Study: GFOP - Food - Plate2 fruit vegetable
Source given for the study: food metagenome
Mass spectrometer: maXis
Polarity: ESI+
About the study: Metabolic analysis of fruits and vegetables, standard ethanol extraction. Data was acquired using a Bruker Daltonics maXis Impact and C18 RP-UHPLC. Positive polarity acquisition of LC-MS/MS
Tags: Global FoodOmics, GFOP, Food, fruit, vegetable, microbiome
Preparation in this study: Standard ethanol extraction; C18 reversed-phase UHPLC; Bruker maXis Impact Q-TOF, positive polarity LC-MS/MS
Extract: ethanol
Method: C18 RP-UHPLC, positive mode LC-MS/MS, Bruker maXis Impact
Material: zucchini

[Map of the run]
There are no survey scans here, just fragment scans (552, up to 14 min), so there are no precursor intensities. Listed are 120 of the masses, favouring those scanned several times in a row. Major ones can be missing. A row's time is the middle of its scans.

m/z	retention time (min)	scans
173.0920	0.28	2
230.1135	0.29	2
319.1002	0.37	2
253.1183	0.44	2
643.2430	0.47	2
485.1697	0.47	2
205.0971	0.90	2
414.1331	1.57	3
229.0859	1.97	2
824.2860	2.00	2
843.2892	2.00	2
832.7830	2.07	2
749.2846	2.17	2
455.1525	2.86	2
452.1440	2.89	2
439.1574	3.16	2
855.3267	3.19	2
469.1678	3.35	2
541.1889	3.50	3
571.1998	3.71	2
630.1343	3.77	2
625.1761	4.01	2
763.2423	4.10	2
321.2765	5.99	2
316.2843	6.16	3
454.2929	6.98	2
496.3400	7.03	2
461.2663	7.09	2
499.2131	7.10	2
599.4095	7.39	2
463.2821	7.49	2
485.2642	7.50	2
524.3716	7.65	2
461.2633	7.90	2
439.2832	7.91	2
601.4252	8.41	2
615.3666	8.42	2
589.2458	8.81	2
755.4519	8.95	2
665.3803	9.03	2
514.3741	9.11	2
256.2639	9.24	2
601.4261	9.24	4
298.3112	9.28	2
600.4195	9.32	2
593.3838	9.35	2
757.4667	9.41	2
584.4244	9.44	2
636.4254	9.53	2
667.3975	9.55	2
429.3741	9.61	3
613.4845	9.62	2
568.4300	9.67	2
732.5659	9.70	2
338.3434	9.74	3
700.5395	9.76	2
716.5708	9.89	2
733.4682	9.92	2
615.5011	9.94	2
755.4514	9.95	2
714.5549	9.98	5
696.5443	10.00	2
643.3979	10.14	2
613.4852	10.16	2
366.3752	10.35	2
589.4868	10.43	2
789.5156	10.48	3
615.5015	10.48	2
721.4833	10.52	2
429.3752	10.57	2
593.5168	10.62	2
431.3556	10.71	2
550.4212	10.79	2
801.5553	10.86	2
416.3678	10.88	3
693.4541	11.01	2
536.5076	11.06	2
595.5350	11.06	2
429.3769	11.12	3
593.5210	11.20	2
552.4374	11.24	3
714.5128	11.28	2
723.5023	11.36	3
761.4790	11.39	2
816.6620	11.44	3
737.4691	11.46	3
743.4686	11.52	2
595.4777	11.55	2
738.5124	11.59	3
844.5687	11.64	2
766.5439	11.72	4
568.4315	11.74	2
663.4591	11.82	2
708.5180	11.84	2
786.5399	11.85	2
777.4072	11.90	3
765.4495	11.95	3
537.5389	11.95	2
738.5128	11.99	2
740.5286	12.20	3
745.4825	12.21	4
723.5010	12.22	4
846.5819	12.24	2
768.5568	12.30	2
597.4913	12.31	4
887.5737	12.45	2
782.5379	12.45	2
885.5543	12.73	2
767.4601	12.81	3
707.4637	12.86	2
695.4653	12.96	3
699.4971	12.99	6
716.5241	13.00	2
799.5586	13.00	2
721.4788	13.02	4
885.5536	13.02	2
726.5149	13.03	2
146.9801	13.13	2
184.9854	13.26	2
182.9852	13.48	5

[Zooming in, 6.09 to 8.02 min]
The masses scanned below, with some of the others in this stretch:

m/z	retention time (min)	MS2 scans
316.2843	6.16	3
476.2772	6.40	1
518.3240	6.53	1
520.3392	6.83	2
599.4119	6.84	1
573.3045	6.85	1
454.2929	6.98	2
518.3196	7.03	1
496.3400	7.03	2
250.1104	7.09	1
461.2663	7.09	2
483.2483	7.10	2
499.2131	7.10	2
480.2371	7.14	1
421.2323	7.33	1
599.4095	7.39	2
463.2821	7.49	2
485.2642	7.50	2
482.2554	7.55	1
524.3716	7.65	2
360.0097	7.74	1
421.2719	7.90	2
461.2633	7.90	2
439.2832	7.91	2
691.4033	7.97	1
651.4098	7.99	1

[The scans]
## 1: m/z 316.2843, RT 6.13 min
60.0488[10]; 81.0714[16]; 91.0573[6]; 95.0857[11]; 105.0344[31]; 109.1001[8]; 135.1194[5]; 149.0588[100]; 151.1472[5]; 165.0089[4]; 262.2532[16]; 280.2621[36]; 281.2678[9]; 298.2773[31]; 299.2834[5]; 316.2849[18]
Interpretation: Best ion formula, uncertain: C18H38NO3+. This spectrum alone may not be enough to confirm it.

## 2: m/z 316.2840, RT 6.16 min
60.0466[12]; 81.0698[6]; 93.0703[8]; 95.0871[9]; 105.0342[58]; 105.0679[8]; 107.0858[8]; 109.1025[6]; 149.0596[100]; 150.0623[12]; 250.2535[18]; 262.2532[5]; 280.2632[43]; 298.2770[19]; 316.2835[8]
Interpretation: Likely formula C18H37NO3 ([M+H]+, ion C18H38NO3+).

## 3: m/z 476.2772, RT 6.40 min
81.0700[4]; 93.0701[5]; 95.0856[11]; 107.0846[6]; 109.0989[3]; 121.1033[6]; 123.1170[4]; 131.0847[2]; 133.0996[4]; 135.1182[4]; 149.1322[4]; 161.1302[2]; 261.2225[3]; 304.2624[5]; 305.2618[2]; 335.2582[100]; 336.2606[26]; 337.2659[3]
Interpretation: [M+H]+ of LPE 18:3, C23H42NO7P (rule-based lipid annotation).
Annotated peaks:
  m/z 335.2582 C21H35O3+ loss of C2H8NO4P
  m/z 304.2624 C20H34NO+ loss of C3H9O6P
  m/z 149.1322 C11H17+
  m/z 95.0856 C7H11+
  m/z 93.0701 C7H9+

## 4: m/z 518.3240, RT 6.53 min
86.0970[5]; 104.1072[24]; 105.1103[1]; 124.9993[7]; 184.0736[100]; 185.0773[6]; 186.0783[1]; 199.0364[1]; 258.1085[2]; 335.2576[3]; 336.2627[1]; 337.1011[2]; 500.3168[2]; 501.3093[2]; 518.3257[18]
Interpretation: Lipid: LPC 18:3 (C26H48NO7P, [M+H]+). The chain is known only by its carbons and double bonds.
Annotated peaks:
  m/z 518.3257 C26H49NO7P+ precursor
  m/z 184.0736 C5H15NO4P+
  m/z 124.9993 C2H6O4P+
  m/z 104.1072 C5H14NO+
  m/z 86.0970 C5H12N+

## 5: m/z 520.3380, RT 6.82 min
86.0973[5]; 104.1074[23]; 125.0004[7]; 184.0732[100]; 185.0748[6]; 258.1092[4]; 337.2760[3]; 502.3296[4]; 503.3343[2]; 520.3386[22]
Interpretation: [M+H]+ of LPC 18:2, C26H50NO7P (rule-based lipid annotation).
Annotated peaks:
  m/z 520.3386 C26H51NO7P+ precursor
  m/z 184.0732 C5H15NO4P+
  m/z 125.0004 C2H6O4P+
  m/z 104.1074 C5H14NO+
  m/z 86.0973 C5H12N+

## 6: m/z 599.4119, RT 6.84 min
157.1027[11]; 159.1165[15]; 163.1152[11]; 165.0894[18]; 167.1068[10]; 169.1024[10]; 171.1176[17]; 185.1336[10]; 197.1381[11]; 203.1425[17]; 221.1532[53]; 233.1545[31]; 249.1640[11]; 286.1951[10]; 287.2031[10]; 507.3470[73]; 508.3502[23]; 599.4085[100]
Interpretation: The ion is C40H55O4+. (p = 0.96). Likely class: Prenol lipids.
Annotated peaks:
  m/z 599.4085 C40H55O4+ precursor
  m/z 507.3470 C33H47O4+ loss of C7H8
  m/z 249.1640 C19H21+
  m/z 233.1545 C15H21O2+
  m/z 221.1532 C14H21O2+
  m/z 203.1425 C14H19O+
  m/z 185.1336 C14H17+
  m/z 171.1176 C13H15+
  m/z 169.1024 C13H13+
  m/z 167.1068 C10H15O2+
  m/z 159.1165 C12H15+

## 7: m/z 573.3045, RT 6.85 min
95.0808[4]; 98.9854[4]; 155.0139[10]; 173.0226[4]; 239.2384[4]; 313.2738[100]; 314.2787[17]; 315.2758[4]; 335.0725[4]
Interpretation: Probably LPI 16:0, C25H49O12P, as [M+H]+. (p = 0.90).
Annotated peaks:
  m/z 335.0725 C9H20O11P+
  m/z 313.2738 C19H37O3+
  m/z 239.2384 C16H31O+

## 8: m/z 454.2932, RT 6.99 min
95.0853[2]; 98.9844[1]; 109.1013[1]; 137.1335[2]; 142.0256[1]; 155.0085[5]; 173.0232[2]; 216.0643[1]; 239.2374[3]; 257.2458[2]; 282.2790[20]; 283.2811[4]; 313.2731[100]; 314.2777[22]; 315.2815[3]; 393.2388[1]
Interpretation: Lipid: LPE 16:0 (C21H44NO7P, [M+H]+).
Annotated peaks:
  m/z 313.2731 C19H37O3+ loss of C2H8NO4P
  m/z 282.2790 C18H36NO+ loss of C3H9O6P

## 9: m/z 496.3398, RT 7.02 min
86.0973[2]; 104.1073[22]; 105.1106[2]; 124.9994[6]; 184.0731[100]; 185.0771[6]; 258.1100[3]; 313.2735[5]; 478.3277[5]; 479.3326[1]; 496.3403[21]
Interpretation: LPC 16:0, C24H50NO7P, [M+H]+; lysophosphatidylcholine by its class-specific fragments.
Annotated peaks:
  m/z 496.3403 C24H51NO7P+ precursor
  m/z 478.3277 C24H49NO6P+ loss of H2O
  m/z 313.2735 C19H37O3+ loss of C5H14NO4P
  m/z 184.0731 C5H15NO4P+
  m/z 124.9994 C2H6O4P+
  m/z 104.1073 C5H14NO+

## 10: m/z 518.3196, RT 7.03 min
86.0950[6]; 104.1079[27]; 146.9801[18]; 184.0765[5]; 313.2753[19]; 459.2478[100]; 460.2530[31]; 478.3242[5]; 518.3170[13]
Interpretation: Comes out with scan 9, and together they fit one molecule, C24H50NO7P, as [M+H]+ there and [M+Na]+ here. Lipid LPC 16:0 (C24H50NO7P, [M+Na]+); chains and positions are not fixed. (p = 0.96).
Annotated peaks:
  m/z 518.3170 C24H50NNaO7P+ precursor
  m/z 459.2478 C21H41NaO7P+ loss of C3H9N
  m/z 313.2753 C19H37O3+
  m/z 184.0765 C12H10NO+
  m/z 104.1079 C5H14NO+

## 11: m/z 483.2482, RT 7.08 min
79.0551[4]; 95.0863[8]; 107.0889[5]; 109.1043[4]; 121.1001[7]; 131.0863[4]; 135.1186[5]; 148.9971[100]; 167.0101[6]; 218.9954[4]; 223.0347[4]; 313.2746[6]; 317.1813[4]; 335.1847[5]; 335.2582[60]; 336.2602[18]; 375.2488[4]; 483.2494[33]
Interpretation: Likely formula C23H41O7P ([M+Na]+, ion C23H41NaO7P+). (p = 0.97). Likely class: Glycerophospholipids.
Annotated peaks:
  m/z 483.2494 C23H41NaO7P+ precursor
  m/z 313.2746 C19H37O3+ loss of C4H4NaO4P
  m/z 223.0347 C5H13NaO6P+
  m/z 148.9971 C2H7NaO4P+
  m/z 131.0863 C10H11+
  m/z 95.0863 C7H11+
  m/z 79.0551 C6H7+
Candidates for C23H41O7P [M+Na]+, with the chance of each:
  43% CCC=CCC=CCC=CCCCCCCCC(=O)OCC(O)COP(=O)(O)OCC
  3% CCC=CCC=CCC=CCCCCCCCC(=O)OC(CO)COP(=O)(O)OCC (in silico)
  54% none of these

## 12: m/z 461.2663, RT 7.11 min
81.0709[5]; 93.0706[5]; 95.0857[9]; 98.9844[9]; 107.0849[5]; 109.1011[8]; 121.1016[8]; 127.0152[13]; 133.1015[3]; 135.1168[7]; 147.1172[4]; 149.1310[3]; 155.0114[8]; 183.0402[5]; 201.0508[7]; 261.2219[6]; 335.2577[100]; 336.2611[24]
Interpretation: Comes out with scan 11, and the two masses fit one molecule, C23H41O7P, as [M+Na]+ there and [M+H]+ here. The ion is then C23H42O7P+.
Annotated peaks:
  m/z 335.2577 C21H35O3+ loss of C2H7O4P
  m/z 261.2219 C18H29O+
  m/z 155.0114 C3H8O5P+
  m/z 147.1172 C11H15+
  m/z 135.1168 C10H15+
  m/z 127.0152 C2H8O4P+
  m/z 121.1016 C9H13+
  m/z 109.1011 C8H13+
  m/z 107.0849 C8H11+
  m/z 98.9844 H4O4P+
  m/z 95.0857 C7H11+
  m/z 93.0706 C7H9+
  m/z 81.0709 C6H9+
Candidates for C23H41O7P [M+H]+, with the chance of each:
  44% CCC=CCC=CCC=CCCCCCCCC(=O)OCC(O)COP(=O)(O)OCC
  4% CCC=CCC=CCC=CCCCCCCCC(=O)OC(CO)COP(=O)(O)OCC (in silico)
  52% none of these

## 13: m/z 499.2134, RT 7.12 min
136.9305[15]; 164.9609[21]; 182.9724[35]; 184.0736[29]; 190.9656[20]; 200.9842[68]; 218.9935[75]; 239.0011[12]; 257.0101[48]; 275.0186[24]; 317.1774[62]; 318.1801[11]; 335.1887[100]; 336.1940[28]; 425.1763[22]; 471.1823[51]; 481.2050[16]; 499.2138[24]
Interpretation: Mass differences fit H2O to 481.2050, C2H4 to 471.1823. No formula scored well. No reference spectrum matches.

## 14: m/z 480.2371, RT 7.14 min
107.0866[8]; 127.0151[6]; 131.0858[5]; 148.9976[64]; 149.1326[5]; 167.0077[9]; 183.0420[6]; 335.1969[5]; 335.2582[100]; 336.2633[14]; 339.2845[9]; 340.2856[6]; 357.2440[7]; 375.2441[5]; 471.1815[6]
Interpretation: By mass alone: 149.1326 C11H17+, 131.0858 C10H11+, 107.0866 C8H11+. No formula scored well. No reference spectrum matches.

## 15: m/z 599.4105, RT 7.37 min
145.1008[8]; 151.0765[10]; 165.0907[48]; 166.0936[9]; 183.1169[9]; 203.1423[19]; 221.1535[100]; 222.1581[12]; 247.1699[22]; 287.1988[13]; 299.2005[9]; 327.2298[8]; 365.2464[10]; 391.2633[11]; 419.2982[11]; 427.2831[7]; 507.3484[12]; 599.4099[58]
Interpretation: Best ion formula, uncertain: C40H55O4+. (p = 0.76). Likely class: Prenol lipids.
Annotated peaks:
  m/z 599.4099 C40H55O4+ precursor
  m/z 507.3484 C33H47O4+ loss of C7H8
  m/z 427.2831 C27H39O4+ loss of C13H16
  m/z 391.2633 C27H35O2+
  m/z 365.2464 C25H33O2+
  m/z 299.2005 C20H27O2+
  m/z 247.1699 C16H23O2+
  m/z 221.1535 C14H21O2+
  m/z 203.1423 C14H19O+
  m/z 183.1169 C14H15+
  m/z 165.0907 C10H13O2+
  m/z 151.0765 C9H11O2+
  m/z 145.1008 C11H13+

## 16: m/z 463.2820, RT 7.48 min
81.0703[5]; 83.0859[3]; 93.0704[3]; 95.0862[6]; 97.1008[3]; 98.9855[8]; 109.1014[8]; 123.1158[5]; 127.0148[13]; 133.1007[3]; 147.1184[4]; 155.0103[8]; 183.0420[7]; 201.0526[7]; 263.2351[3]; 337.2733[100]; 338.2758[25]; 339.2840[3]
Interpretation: [M+H]+ of C23H43O7P; a weak lead is CCCCCC=CCC=CCCCCCCCC(=O)OCC(O)COP(=O)(O)OCC or something close to it. (p = 0.53). Likely class: Glycerophospholipids.
Annotated peaks:
  m/z 337.2733 C21H37O3+ loss of C2H7O4P
  m/z 201.0526 C5H14O6P+
  m/z 183.0420 C5H12O5P+
  m/z 155.0103 C3H8O5P+
  m/z 127.0148 C2H8O4P+
  m/z 109.1014 C8H13+
  m/z 95.0862 C7H11+
  m/z 81.0703 C6H9+
Candidates for C23H43O7P [M+H]+, with the chance of each:
  41% CCCCCC=CCC=CCCCCCCCC(=O)OCC(O)COP(=O)(O)OCC
  5% CCCCCC=CCC=CCCCCCCCC(=O)OC(CO)COP(=O)(O)OCC (in silico)
  54% none of these

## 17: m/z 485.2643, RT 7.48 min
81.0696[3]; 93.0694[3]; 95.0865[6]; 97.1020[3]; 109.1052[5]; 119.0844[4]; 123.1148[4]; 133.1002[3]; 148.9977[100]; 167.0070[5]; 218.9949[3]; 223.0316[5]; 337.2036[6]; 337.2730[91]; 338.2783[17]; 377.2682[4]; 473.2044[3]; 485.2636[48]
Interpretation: Elutes with scan 16, and together they fit one molecule, C23H43O7P, as [M+H]+ there and [M+Na]+ here. [M+Na]+ of C23H43O7P; a weak lead is CCCCCC=CCC=CCCCCCCCC(=O)OCC(O)COP(=O)(O)OCC or something close to it. (p = 0.52). Likely class: Glycerophospholipids.
Annotated peaks:
  m/z 485.2636 C23H43NaO7P+ precursor
  m/z 148.9977 C2H7NaO4P+
  m/z 95.0865 C7H11+
Candidates for C23H43O7P [M+Na]+, with the chance of each:
  35% CCCCCC=CCC=CCCCCCCCC(=O)OCC(O)COP(=O)(O)OCC
  7% CCCCCC=CCC=CCCCCCCCC(=O)OCC(O)COP(=O)(OC)OC (in silico)
  58% none of these

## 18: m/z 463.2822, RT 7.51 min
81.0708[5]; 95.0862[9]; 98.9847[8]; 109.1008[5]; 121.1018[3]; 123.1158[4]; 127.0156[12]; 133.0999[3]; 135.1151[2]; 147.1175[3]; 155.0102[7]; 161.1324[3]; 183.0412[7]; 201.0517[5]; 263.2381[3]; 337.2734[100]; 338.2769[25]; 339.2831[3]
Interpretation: [M+H]+ of C23H43O7P; a weak lead is CCCCCC=CCC=CCCCCCCCC(=O)OCC(O)COP(=O)(O)OCC or something close to it. (p = 0.53). Likely class: Glycerophospholipids.
Annotated peaks:
  m/z 337.2734 C21H37O3+ loss of C2H7O4P
  m/z 201.0517 C5H14O6P+
  m/z 183.0412 C5H12O5P+
  m/z 155.0102 C3H8O5P+
  m/z 127.0156 C2H8O4P+
  m/z 109.1008 C8H13+
  m/z 98.9847 H4O4P+
  m/z 95.0862 C7H11+
  m/z 81.0708 C6H9+
Candidates for C23H43O7P [M+H]+, with the chance of each:
  41% CCCCCC=CCC=CCCCCCCCC(=O)OCC(O)COP(=O)(O)OCC
  5% CCCCCC=CCC=CCCCCCCCC(=O)OC(CO)COP(=O)(O)OCC (in silico)
  54% none of these

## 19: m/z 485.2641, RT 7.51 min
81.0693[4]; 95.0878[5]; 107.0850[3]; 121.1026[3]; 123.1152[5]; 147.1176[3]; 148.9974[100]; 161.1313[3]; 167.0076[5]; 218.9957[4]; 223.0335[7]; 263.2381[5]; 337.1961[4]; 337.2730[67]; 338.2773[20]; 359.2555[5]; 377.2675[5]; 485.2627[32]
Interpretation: Elutes with scan 16, and the two masses fit one molecule, C23H43O7P, as [M+H]+ there and [M+Na]+ here. [M+Na]+ of C23H43O7P; a weak lead is CCCCCC=CCC=CCCCCCCCC(=O)OCC(O)COP(=O)(O)OCC or something close to it. (p = 0.52). Likely class: Glycerophospholipids.
Annotated peaks:
  m/z 485.2627 C23H43NaO7P+ precursor
  m/z 359.2555 C21H36NaO3+ loss of C2H7O4P
  m/z 263.2381 C18H31O+
  m/z 223.0335 C5H13NaO6P+
  m/z 167.0076 C2H9NaO5P+
  m/z 148.9974 C2H7NaO4P+
Candidates for C23H43O7P [M+Na]+, with the chance of each:
  35% CCCCCC=CCC=CCCCCCCCC(=O)OCC(O)COP(=O)(O)OCC
  7% CCCCCC=CCC=CCCCCCCCC(=O)OCC(O)COP(=O)(OC)OC (in silico)
  58% none of these

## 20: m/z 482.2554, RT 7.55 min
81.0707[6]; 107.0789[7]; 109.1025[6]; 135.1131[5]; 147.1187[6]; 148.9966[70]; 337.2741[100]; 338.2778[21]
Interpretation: By mass alone: 135.1131 C5H15N2O2+, 81.0707 C6H9+. No formula scored well. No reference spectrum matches.

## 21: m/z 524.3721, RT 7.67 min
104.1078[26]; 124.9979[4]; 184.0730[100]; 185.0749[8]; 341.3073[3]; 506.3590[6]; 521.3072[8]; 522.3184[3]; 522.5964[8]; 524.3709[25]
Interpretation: Lipid: LPC 18:0 (C26H54NO7P, [M+H]+). Branching and the place of the chain on the backbone are not determined.
Annotated peaks:
  m/z 524.3709 C26H55NO7P+ precursor
  m/z 506.3590 C26H53NO6P+ loss of H2O
  m/z 184.0730 C5H15NO4P+
  m/z 104.1078 C5H14NO+

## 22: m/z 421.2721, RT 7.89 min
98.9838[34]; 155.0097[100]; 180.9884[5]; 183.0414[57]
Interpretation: Best ion formula, uncertain: C21H42O6P+. (p = 0.58).
Annotated peaks:
  m/z 183.0414 C5H12O5P+
  m/z 155.0097 C3H8O5P+
  m/z 98.9838 H4O4P+

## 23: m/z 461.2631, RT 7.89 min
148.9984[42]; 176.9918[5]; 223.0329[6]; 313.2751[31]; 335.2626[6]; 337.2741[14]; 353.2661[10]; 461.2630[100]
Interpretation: [M+Na]+ of C21H43O7P; a weak lead is CCCCCCCCCCCCCCCC(=O)OCC(O)COP(=O)(OC)OC or something close to it. (p = 0.51). Likely class: Glycerophospholipids.
Annotated peaks:
  m/z 461.2630 C21H43NaO7P+ precursor
  m/z 353.2661 C19H38NaO4+ loss of C2H5O3P
  m/z 313.2751 C19H37O3+ loss of C2H6NaO4P
  m/z 176.9918 C3H7NaO5P+
  m/z 148.9984 C2H7NaO4P+

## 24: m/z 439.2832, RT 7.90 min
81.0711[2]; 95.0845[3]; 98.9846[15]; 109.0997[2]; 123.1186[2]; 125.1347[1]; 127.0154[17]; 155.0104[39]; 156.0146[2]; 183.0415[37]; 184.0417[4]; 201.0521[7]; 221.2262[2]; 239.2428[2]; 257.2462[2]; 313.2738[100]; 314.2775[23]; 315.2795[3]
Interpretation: Appears at about the same time as scan 23, and the two masses fit one molecule, C21H43O7P, as [M+Na]+ there and [M+H]+ here. Going by this scan only: [M+H]+ of C21H43O7P; a weak lead is CCCCCCCCCCCCCCCC(=O)OCC(O)COP(=O)(O)OCC or something close to it. (p = 0.69). Likely class: Glycerophospholipids.
Annotated peaks:
  m/z 313.2738 C19H37O3+ loss of C2H7O4P
  m/z 201.0521 C5H14O6P+
  m/z 183.0415 C5H12O5P+
  m/z 155.0104 C3H8O5P+
  m/z 127.0154 C2H8O4P+
  m/z 98.9846 H4O4P+

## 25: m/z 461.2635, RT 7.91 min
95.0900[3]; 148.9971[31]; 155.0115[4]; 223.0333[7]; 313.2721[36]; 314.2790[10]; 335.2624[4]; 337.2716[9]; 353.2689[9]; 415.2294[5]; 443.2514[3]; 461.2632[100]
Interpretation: The ion is C21H43NaO7P+. (p = 0.94). Likely class: Glycerophospholipids.
Annotated peaks:
  m/z 461.2632 C21H43NaO7P+ precursor
  m/z 443.2514 C21H41NaO6P+ loss of H2O
  m/z 353.2689 C21H37O4+
  m/z 337.2716 C19H38NaO3+ loss of C2H5O4P
  m/z 223.0333 C5H13NaO6P+
  m/z 148.9971 C2H7NaO4P+

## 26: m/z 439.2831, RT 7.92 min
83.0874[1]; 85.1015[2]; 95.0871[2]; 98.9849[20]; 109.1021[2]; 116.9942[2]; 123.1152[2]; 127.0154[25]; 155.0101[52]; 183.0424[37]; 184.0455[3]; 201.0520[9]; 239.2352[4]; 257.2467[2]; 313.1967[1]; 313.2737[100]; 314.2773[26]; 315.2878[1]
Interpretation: Appears at about the same time as scan 23, and together they fit one molecule, C21H43O7P, as [M+Na]+ there and [M+H]+ here. From this scan alone: [M+H]+ of C21H43O7P; a weak lead is CCCCCCCCCCCCCCCC(=O)OCC(O)COP(=O)(O)OCC or something close to it. (p = 0.69). Likely class: Glycerophospholipids.
Annotated peaks:
  m/z 313.2737 C19H37O3+ loss of C2H7O4P
  m/z 201.0520 C5H14O6P+
  m/z 183.0424 C5H12O5P+
  m/z 155.0101 C3H8O5P+
  m/z 127.0154 C2H8O4P+
  m/z 98.9849 H4O4P+

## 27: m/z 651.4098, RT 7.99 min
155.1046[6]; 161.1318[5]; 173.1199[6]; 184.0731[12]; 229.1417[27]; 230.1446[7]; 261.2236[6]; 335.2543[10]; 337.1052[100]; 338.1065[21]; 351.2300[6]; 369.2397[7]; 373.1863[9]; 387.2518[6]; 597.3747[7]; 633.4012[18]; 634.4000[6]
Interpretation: Mass differences fit H2O to 633.4012. By mass alone: 161.1318 C12H17+. No formula scored well. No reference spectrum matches.

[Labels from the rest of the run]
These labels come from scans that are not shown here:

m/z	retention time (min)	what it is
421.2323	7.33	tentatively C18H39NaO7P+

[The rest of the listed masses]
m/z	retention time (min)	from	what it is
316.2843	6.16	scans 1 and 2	probably C18H37NO3 [M+H]+
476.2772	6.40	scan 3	LPE 18:3, C23H42NO7P [M+H]+
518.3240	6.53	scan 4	LPC 18:3, C26H48NO7P [M+H]+
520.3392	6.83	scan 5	LPC 18:2, C26H50NO7P [M+H]+
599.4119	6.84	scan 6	C40H55O4+
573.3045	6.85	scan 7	likely LPI 16:0, C25H49O12P [M+H]+
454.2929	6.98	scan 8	LPE 16:0, C21H44NO7P [M+H]+
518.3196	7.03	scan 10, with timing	probably [M+Na]+ of the molecule that gives 496.3400 (LPC 16:0)
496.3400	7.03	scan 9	LPC 16:0, C24H50NO7P [M+H]+
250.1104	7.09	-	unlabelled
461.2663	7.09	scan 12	probably C23H41O7P [M+H]+
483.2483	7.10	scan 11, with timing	probably [M+Na]+ of the molecule that gives 461.2663 (C23H41O7P)
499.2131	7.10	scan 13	unlabelled
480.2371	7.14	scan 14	unlabelled
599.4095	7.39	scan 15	tentatively C40H55O4+
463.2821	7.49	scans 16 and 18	tentatively CCCCCC=CCC=CCCCCCCCC(=O)OCC(O)COP(=O)(O)OCC or an isomer, C23H43O7P [M+H]+
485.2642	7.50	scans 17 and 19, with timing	probably [M+Na]+ of the molecule that gives 463.2821 (tentatively CCCCCC=CCC=CCCCCCCCC(=O)OCC(O)COP(=O)(O)OCC or an isomer)
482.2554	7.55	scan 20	unlabelled
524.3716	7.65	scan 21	LPC 18:0, C26H54NO7P [M+H]+
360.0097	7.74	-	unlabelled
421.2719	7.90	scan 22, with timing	probably [M+H-H2O]+ of the molecule that gives 439.2832 (tentatively CCCCCCCCCCCCCCCC(=O)OCC(O)COP(=O)(O)OCC or an isomer)
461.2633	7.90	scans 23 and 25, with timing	tentatively CCCCCCCCCCCCCCCC(=O)OCC(O)COP(=O)(OC)OC or an isomer, C21H43O7P [M+Na]+, though it may just be [M+Na]+ of the molecule that gives 439.2832 (tentatively CCCCCCCCCCCCCCCC(=O)OCC(O)COP(=O)(O)OCC or an isomer)
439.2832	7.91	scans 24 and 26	tentatively CCCCCCCCCCCCCCCC(=O)OCC(O)COP(=O)(O)OCC or an isomer, C21H43O7P [M+H]+
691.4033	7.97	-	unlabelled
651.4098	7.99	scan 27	unlabelled

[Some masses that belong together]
- At 7.03 min, 2 masses probably come from one molecule, LPC 16:0 (C24H50NO7P): 496.3400 [M+H]+ and 518.3196 [M+Na]+.
- At 7.09 min, 2 masses probably come from one molecule, C23H41O7P: 461.2663 [M+H]+ and 483.2483 [M+Na]+.
- At 7.49 min, 2 masses probably come from one molecule, tentatively CCCCCC=CCC=CCCCCCCCC(=O)OCC(O)COP(=O)(O)OCC or an isomer (C23H43O7P): 463.2821 [M+H]+ and 485.2642 [M+Na]+.
- At 7.91 min, 2 masses probably come from one molecule, tentatively CCCCCCCCCCCCCCCC(=O)OCC(O)COP(=O)(O)OCC or an isomer (C21H43O7P): 439.2832 [M+H]+ and 421.2719 [M+H-H2O]+.